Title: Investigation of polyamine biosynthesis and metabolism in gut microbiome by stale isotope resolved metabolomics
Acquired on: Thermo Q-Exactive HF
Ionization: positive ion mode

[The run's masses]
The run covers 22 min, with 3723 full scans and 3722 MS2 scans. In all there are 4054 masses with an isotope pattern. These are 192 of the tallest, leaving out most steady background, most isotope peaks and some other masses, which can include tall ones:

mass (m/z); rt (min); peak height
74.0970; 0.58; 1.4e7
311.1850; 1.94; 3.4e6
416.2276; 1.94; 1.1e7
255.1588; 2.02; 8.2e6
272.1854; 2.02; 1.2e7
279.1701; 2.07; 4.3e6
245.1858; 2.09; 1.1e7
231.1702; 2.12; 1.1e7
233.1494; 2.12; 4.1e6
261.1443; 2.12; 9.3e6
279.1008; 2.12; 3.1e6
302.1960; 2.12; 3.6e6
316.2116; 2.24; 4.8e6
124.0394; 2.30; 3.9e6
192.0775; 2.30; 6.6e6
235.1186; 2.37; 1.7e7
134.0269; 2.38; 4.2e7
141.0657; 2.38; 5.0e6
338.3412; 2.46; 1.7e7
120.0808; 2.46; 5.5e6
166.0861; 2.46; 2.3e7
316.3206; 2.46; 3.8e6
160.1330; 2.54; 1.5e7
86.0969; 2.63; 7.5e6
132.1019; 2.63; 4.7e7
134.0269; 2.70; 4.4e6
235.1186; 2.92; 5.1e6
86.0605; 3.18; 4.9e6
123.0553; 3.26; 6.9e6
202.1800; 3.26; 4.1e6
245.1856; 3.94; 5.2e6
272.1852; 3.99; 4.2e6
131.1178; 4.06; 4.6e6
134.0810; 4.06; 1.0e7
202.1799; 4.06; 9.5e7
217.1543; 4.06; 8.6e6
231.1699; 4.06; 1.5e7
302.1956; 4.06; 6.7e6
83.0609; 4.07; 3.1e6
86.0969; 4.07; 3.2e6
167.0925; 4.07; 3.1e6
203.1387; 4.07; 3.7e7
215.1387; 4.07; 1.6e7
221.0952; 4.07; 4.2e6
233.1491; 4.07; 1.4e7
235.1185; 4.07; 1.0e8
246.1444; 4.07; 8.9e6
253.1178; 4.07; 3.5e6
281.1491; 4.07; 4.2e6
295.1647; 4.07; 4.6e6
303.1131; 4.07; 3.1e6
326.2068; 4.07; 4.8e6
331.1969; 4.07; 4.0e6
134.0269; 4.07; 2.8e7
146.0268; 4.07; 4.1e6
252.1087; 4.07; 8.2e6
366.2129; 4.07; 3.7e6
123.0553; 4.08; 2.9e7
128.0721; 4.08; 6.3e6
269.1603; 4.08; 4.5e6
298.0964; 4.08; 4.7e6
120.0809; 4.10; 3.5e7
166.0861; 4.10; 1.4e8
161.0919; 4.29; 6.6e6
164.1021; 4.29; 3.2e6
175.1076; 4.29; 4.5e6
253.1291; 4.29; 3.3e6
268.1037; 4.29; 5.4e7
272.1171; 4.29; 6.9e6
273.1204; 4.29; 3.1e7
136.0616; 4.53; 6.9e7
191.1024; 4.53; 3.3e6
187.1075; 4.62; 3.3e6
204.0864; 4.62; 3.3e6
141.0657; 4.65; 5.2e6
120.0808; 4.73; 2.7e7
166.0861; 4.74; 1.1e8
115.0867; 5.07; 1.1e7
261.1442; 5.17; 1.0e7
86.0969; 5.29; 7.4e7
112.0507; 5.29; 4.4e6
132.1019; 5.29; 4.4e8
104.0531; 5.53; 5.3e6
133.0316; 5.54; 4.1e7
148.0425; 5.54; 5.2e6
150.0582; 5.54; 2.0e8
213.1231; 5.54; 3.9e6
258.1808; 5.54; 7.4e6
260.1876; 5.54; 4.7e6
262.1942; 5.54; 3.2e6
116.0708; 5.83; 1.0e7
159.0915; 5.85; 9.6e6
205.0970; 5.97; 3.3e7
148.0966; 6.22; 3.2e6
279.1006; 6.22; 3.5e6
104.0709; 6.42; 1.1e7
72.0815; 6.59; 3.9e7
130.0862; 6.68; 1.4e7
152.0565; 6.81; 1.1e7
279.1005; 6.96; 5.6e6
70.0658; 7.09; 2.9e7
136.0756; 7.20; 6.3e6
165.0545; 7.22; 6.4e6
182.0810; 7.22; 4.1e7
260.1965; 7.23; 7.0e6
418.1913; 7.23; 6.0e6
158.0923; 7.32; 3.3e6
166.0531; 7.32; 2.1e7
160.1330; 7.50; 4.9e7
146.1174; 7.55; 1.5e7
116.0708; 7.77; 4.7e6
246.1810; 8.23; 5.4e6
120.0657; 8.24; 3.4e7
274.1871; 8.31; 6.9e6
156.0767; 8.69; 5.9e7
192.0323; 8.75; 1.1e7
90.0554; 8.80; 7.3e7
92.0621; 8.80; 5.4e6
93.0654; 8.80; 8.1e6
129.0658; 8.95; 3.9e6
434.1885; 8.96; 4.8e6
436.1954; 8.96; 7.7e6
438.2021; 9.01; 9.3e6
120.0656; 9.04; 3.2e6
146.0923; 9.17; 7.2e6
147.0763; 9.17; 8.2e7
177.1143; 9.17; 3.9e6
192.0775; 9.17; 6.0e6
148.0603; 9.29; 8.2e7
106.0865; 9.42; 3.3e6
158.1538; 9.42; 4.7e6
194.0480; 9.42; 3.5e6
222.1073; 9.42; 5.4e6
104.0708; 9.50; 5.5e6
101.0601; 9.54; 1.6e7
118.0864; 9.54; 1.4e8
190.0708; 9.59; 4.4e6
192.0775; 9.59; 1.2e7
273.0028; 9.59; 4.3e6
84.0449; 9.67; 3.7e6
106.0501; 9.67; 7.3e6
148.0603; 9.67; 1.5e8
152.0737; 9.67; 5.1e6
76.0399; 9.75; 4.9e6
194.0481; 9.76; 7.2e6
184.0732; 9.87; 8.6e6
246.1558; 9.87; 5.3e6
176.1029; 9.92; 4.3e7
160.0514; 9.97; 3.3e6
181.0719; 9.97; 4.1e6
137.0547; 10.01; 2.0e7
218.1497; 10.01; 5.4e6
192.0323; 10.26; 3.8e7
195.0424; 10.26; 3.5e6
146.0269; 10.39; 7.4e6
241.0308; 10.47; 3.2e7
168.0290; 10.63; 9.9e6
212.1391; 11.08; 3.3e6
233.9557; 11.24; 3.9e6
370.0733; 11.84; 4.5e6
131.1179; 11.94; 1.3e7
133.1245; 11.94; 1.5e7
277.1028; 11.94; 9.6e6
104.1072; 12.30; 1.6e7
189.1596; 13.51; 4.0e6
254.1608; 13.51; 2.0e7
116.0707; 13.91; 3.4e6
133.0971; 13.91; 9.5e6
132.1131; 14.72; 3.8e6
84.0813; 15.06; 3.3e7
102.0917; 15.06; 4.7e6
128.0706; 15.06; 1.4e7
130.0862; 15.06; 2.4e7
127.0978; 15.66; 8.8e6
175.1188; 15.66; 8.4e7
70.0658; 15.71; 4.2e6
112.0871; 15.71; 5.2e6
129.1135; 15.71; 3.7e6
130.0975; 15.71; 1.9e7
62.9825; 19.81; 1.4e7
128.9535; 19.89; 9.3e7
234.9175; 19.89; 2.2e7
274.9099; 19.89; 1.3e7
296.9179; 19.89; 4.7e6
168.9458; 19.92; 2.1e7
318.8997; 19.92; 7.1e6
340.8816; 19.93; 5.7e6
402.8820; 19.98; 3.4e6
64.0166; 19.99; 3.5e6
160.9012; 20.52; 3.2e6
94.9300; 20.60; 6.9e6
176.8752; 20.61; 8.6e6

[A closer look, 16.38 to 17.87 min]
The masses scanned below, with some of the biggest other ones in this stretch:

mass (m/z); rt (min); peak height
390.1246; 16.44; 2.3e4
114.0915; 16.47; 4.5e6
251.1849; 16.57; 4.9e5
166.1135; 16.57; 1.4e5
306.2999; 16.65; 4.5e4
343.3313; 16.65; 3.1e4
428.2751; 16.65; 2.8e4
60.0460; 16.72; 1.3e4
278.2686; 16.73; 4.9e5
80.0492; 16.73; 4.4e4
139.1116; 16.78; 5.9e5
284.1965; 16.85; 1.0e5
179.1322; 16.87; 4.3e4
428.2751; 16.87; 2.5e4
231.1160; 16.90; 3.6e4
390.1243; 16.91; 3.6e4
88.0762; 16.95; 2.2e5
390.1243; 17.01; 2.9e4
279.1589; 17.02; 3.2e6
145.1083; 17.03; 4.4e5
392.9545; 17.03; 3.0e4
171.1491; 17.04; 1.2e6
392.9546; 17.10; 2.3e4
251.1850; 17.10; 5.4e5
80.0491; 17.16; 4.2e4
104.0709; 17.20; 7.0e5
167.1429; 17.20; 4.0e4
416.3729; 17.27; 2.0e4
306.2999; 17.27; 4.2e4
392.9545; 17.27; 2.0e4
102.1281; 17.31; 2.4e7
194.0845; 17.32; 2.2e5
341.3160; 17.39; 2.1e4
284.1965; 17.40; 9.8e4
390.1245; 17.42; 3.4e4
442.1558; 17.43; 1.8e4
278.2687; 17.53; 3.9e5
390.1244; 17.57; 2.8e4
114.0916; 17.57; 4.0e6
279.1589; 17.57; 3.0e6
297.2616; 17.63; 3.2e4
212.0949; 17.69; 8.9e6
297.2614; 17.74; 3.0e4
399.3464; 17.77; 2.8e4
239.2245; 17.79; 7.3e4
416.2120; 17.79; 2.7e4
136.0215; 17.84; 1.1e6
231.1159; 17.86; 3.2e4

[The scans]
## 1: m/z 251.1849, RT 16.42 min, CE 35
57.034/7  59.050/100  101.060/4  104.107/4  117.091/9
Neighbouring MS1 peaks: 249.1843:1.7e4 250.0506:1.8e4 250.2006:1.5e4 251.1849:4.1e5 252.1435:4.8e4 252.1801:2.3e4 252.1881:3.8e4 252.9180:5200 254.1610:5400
[M+H]+ of C12H26O5; a weak lead is Tetrapropylene glycol, CC(O)COC(C)COC(C)COC(C)CO or something close to it. Likely class: Organooxygen compounds.
Chance of each structure for C12H26O5 [M+H]+:
Tetrapropylene glycol, CC(O)COC(C)COC(C)COC(C)CO: 32%
CC(O)COCC(C)OC(C)COCC(C)O: 7%
1-[2-[2-(2-hydroxypropoxy)propoxy]propoxy]propan-2-ol, CC(O)COCC(C)OCC(C)OCC(C)O: 6%
3-[3-[3-(3-hydroxypropoxy)propoxy]propoxy]propan-1-ol, OCCCOCCCOCCCOCCCO: 4%
something else: 51%
Annotated peaks:
117.091: C6H13O2+ (loss of C6H14O3)
101.060: C5H9O2+
59.050: C3H7O+ (loss of C9H20O4)
57.034: C3H5O+

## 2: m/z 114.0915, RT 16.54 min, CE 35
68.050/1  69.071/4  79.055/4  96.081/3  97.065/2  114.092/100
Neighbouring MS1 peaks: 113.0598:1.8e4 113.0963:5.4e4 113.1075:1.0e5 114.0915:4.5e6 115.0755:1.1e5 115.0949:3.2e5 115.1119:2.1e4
Likely Caprolactam, OC1=NCCCCC1 (C6H11NO, [M+H]+).
Chance of each structure for C6H11NO [M+H]+:
Caprolactam, OC1=NCCCCC1: 72%
something else: 28%
Annotated peaks:
114.092: C6H12NO+ precursor
97.065: C6H9O+ (loss of NH3)
96.081: C6H10N+ (loss of H2O)
79.055: C6H7+ (loss of H2O + NH3)
69.071: C5H9+ (loss of CH3NO)
68.050: C4H6N+ (loss of C2H6O)

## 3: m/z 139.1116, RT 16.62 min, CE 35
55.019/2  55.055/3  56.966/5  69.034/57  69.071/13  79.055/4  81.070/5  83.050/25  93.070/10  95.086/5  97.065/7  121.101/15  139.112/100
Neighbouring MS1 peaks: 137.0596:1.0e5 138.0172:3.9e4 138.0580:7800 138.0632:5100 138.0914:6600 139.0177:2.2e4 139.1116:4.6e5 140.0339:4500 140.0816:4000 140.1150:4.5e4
Tentatively Isophorone, CC1=CC(=O)CC(C)(C)C1 (C9H14O, [M+H]+). Likely class: Organooxygen compounds.
Chance of each structure for C9H14O [M+H]+:
Isophorone, CC1=CC(=O)CC(C)(C)C1: 51%
4-ethyl-3,4-dimethylcyclopent-2-en-1-one, CCC1(C)CC(=O)C=C1C: 8%
2-ethylidene-4,4-dimethylcyclopentan-1-one, CC=C1CC(C)(C)CC1=O: 5%
5-ethyl-3-methylcyclohex-2-en-1-one, CCC1CC(=O)C=C(C)C1: 4%
3,6-dimethylcyclohept-2-en-1-one, CC1=CC(=O)CC(C)CC1: 4%
something else: 28%
Annotated peaks:
139.112: C9H15O+ precursor
121.101: C9H13+ (loss of H2O)
97.065: C6H9O+ (loss of C3H6)
95.086: C7H11+ (loss of C2H4O)
93.070: C7H9+ (loss of C2H6O)
83.050: C5H7O+ (loss of C4H8)
81.070: C6H9+ (loss of C3H6O)
79.055: C6H7+ (loss of C3H8O)
69.071: C5H9+ (loss of C4H6O)
69.034: C4H5O+ (loss of C5H10)
55.055: C4H7+ (loss of C5H8O)
55.019: C3H3O+ (loss of C6H12)

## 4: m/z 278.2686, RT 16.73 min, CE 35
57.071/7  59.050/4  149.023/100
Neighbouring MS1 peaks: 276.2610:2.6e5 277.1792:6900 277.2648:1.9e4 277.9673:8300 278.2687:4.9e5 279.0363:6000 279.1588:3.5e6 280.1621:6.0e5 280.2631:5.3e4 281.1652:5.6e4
The ion is C15H36NO3+. Another ion of the same compound would help confirm this.

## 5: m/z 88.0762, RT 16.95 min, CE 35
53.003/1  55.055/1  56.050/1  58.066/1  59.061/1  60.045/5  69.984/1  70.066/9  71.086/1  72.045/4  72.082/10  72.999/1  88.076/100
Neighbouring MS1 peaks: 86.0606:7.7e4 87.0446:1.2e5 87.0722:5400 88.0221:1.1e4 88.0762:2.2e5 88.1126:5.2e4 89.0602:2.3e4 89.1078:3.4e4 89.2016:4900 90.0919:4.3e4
Losses from the precursor: H2O to 70.066, C2H4 to 60.045, CH2O to 58.066. No confident formula. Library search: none.

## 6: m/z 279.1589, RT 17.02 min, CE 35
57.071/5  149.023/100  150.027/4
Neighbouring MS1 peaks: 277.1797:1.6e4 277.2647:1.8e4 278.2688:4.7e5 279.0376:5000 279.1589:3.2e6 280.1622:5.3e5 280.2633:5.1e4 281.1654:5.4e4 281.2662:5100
[M+H]+ of C16H22O4; a weak lead is Dibutyl phthalate, CCCCOC(=O)c1ccccc1C(=O)OCCCC or something close to it. Likely class: Benzene and substituted derivatives.
Annotated peaks:
149.023: C8H5O3+ (loss of C8H18O)
57.071: C4H9+

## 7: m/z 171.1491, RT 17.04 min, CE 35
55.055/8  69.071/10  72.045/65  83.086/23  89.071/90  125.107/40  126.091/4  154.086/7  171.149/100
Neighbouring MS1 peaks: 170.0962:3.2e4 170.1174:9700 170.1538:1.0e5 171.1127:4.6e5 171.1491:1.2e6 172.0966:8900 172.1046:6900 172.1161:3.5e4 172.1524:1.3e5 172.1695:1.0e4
Ion C9H19N2O+, likely [M+H]+ of C9H18N2O; structure open.
Chance of each structure for C9H18N2O [M+H]+:
3-Cyclohexyl-1,1-dimethylurea, CN(C)C(=O)NC1CCCCC1: 27%
something else: 73%
Annotated peaks:
171.149: C9H19N2O+ precursor
126.091: C7H12NO+ (loss of C2H7N)
125.107: C7H13N2+ (loss of C2H6O)
89.071: C3H9N2O+ (loss of C6H10)
83.086: C6H11+ (loss of C3H8N2O)
72.045: C3H6NO+ (loss of C6H13N)
69.071: C5H9+ (loss of C4H10N2O)
55.055: C4H7+ (loss of C5H12N2O)

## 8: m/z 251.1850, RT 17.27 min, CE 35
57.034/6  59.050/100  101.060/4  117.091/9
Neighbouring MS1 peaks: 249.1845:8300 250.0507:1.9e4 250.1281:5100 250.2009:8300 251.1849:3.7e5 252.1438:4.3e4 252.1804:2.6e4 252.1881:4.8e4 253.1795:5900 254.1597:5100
[M+H]+ of C12H26O5; a weak lead is Tetrapropylene glycol, CC(O)COC(C)COC(C)COC(C)CO or something close to it. Likely class: Organooxygen compounds.
Chance of each structure for C12H26O5 [M+H]+:
Tetrapropylene glycol, CC(O)COC(C)COC(C)COC(C)CO: 32%
CC(O)COCC(C)OC(C)COCC(C)O: 7%
1-[2-[2-(2-hydroxypropoxy)propoxy]propoxy]propan-2-ol, CC(O)COCC(C)OCC(C)OCC(C)O: 6%
3-[3-[3-(3-hydroxypropoxy)propoxy]propoxy]propan-1-ol, OCCCOCCCOCCCOCCCO: 4%
something else: 51%
Annotated peaks:
117.091: C6H13O2+ (loss of C6H14O3)
101.060: C5H9O2+
59.050: C3H7O+ (loss of C9H20O4)
57.034: C3H5O+

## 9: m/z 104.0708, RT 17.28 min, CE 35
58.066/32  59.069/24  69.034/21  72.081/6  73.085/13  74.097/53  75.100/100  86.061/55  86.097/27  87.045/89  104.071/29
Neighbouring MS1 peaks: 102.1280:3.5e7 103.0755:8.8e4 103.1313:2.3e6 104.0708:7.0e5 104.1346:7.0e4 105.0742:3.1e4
Ion C4H10NO2+, likely [M+H]+ of C4H9NO2; structure open.

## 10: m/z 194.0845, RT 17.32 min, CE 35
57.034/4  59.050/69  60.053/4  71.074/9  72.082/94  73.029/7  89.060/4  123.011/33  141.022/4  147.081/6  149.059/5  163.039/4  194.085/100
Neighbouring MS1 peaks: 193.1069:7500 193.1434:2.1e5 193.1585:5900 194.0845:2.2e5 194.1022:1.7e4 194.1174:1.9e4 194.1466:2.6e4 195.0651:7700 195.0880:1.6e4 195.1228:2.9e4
Best ion formula, uncertain: C7H16NO3S+.
Chance of each structure for C7H16NO3S [M]+:
C=C[N+](C)(C)CCCS(=O)(=O)O (in silico): 8%
CC=[N+](CC)CCCS(=O)(=O)O (in silico): 3%
something else: 89%
Annotated peaks:
194.085: C7H16NO3S+ precursor
123.011: C3H7O3S+ (loss of C4H9N)
89.060: C4H9O2+ (loss of C3H7NOS)
73.029: C3H5O2+ (loss of C4H11NOS)
72.082: C4H10N+ (loss of C3H6O3S)
59.050: C3H7O+ (loss of C4H9NO2S)
57.034: C3H5O+ (loss of C4H11NO2S)

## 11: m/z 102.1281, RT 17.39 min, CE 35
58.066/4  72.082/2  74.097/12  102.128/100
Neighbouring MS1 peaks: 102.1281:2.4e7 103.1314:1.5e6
Likely Triethylamine, CCN(CC)CC (C6H15N, [M+H]+). Likely class: Organonitrogen compounds.
Chance of each structure for C6H15N [M+H]+:
Triethylamine, CCN(CC)CC: 77%
something else: 23%
Annotated peaks:
102.128: C6H16N+ precursor
74.097: C4H12N+ (loss of C2H4)
72.082: C4H10N+ (loss of C2H6)
58.066: C3H8N+ (loss of C3H8)

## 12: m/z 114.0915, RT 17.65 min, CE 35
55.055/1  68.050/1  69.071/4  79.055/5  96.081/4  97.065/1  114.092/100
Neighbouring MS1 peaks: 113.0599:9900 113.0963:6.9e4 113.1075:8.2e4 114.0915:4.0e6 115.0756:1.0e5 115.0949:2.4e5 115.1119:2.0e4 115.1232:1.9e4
[M+H]+ of C6H11NO; probably Caprolactam, OC1=NCCCCC1 or a near isomer.
Chance of each structure for C6H11NO [M+H]+:
Caprolactam, OC1=NCCCCC1: 18%
Cyclohexanone oxime, ON=C1CCCCC1: 7%
something else: 75%
Annotated peaks:
114.092: C6H12NO+ precursor
97.065: C6H9O+ (loss of NH3)
96.081: C6H10N+ (loss of H2O)
79.055: C6H7+ (loss of H2O + NH3)
69.071: C5H9+ (loss of CH3NO)
68.050: C4H6N+ (loss of C2H6O)
55.055: C4H7+ (loss of C2H5NO)

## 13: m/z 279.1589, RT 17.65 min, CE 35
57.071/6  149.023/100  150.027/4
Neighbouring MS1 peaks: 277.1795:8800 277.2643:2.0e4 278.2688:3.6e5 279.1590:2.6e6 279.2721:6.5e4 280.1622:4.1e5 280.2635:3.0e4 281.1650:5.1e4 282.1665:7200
[M+H]+ of C16H22O4; a weak lead is Dibutyl phthalate, CCCCOC(=O)c1ccccc1C(=O)OCCCC or something close to it.
Annotated peaks:
149.023: C8H5O3+ (loss of C8H18O)
57.071: C4H9+

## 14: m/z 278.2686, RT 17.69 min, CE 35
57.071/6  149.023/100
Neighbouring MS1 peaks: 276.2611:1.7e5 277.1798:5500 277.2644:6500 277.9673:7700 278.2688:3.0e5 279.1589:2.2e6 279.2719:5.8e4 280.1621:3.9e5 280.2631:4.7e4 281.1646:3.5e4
The ion is C15H36NO3+. Another ion of the same compound would help confirm this.

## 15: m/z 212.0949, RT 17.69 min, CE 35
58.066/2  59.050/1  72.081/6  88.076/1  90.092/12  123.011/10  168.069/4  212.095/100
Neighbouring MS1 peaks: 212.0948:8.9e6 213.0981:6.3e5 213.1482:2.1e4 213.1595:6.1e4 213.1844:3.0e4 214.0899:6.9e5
The ion is C7H18NO4S+. Likely class: Organic sulfonic acids and derivatives.
Annotated peaks:
212.095: C7H18NO4S+ precursor
168.069: C5H14NO3S+ (loss of C2H4O)
123.011: C3H7O3S+ (loss of C4H11NO)
90.092: C4H12NO+ (loss of C3H6O3S)
88.076: C4H10NO+ (loss of C3H8O3S)
72.081: C4H10N+ (loss of C3H8O4S)
59.050: C3H7O+ (loss of C4H11NO3S)
58.066: C3H8N+ (loss of C4H10O4S)

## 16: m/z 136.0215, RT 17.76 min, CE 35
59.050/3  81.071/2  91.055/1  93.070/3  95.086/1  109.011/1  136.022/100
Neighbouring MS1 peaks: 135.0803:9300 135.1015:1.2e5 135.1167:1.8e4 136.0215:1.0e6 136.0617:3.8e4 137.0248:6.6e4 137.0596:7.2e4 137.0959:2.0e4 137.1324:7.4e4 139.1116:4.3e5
Best ion formula, uncertain: C7H6NS+. This spectrum alone may not be enough to confirm it.

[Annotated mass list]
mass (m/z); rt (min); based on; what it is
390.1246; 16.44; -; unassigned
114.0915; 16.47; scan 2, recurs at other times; likely Caprolactam, C6H11NO [M+H]+, usually a lab contaminant (perhaps background, or a peak's tail)
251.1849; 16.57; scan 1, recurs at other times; tentatively Tetrapropylene glycol or an isomer, C12H26O5 [M+H]+, usually a lab contaminant (perhaps background, or a peak's tail)
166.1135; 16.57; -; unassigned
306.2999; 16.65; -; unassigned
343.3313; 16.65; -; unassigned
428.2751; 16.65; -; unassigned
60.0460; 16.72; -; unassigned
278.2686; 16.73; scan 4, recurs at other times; probably C15H36NO3+ (perhaps background, or a peak's tail)
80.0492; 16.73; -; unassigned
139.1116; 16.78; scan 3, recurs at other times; tentatively Isophorone, C9H14O [M+H]+ (perhaps background, or a peak's tail)
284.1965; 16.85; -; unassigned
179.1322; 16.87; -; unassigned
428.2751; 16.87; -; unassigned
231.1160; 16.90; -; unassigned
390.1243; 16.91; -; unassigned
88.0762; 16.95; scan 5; unassigned
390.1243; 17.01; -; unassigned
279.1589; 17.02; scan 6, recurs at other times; tentatively Dibutyl phthalate or an isomer, C16H22O4 [M+H]+, usually a lab contaminant (perhaps background, or a peak's tail)
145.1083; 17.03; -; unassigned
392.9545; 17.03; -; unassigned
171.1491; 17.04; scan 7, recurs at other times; probably C9H18N2O [M+H]+ (perhaps background, or a peak's tail)
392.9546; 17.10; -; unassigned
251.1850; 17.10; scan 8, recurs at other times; tentatively Tetrapropylene glycol or an isomer, C12H26O5 [M+H]+, usually a lab contaminant (perhaps background, or a peak's tail)
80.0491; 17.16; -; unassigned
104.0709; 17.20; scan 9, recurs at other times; probably C4H9NO2 [M+H]+ (perhaps background, or a peak's tail)
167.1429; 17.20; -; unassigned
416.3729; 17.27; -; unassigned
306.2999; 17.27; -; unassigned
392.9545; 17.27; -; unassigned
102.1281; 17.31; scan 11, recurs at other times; likely Triethylamine, C6H15N [M+H]+, usually a lab contaminant (perhaps background, or a peak's tail)
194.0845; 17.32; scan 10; tentatively C7H16NO3S+
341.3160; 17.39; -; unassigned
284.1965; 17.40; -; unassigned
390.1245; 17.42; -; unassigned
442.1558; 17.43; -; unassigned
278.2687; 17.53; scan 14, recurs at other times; probably C15H36NO3+ (perhaps background, or a peak's tail)
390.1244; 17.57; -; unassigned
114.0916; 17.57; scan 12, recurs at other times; likely Caprolactam or an isomer, C6H11NO [M+H]+, usually a lab contaminant (perhaps background, or a peak's tail)
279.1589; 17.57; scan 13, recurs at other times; tentatively Dibutyl phthalate or an isomer, C16H22O4 [M+H]+, usually a lab contaminant (perhaps background, or a peak's tail)
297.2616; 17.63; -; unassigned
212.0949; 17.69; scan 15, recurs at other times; C7H18NO4S+ (perhaps background, or a peak's tail)
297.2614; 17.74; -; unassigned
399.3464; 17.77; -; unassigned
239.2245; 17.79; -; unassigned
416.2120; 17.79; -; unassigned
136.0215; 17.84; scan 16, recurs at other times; tentatively C7H6NS+ (perhaps background, or a peak's tail)
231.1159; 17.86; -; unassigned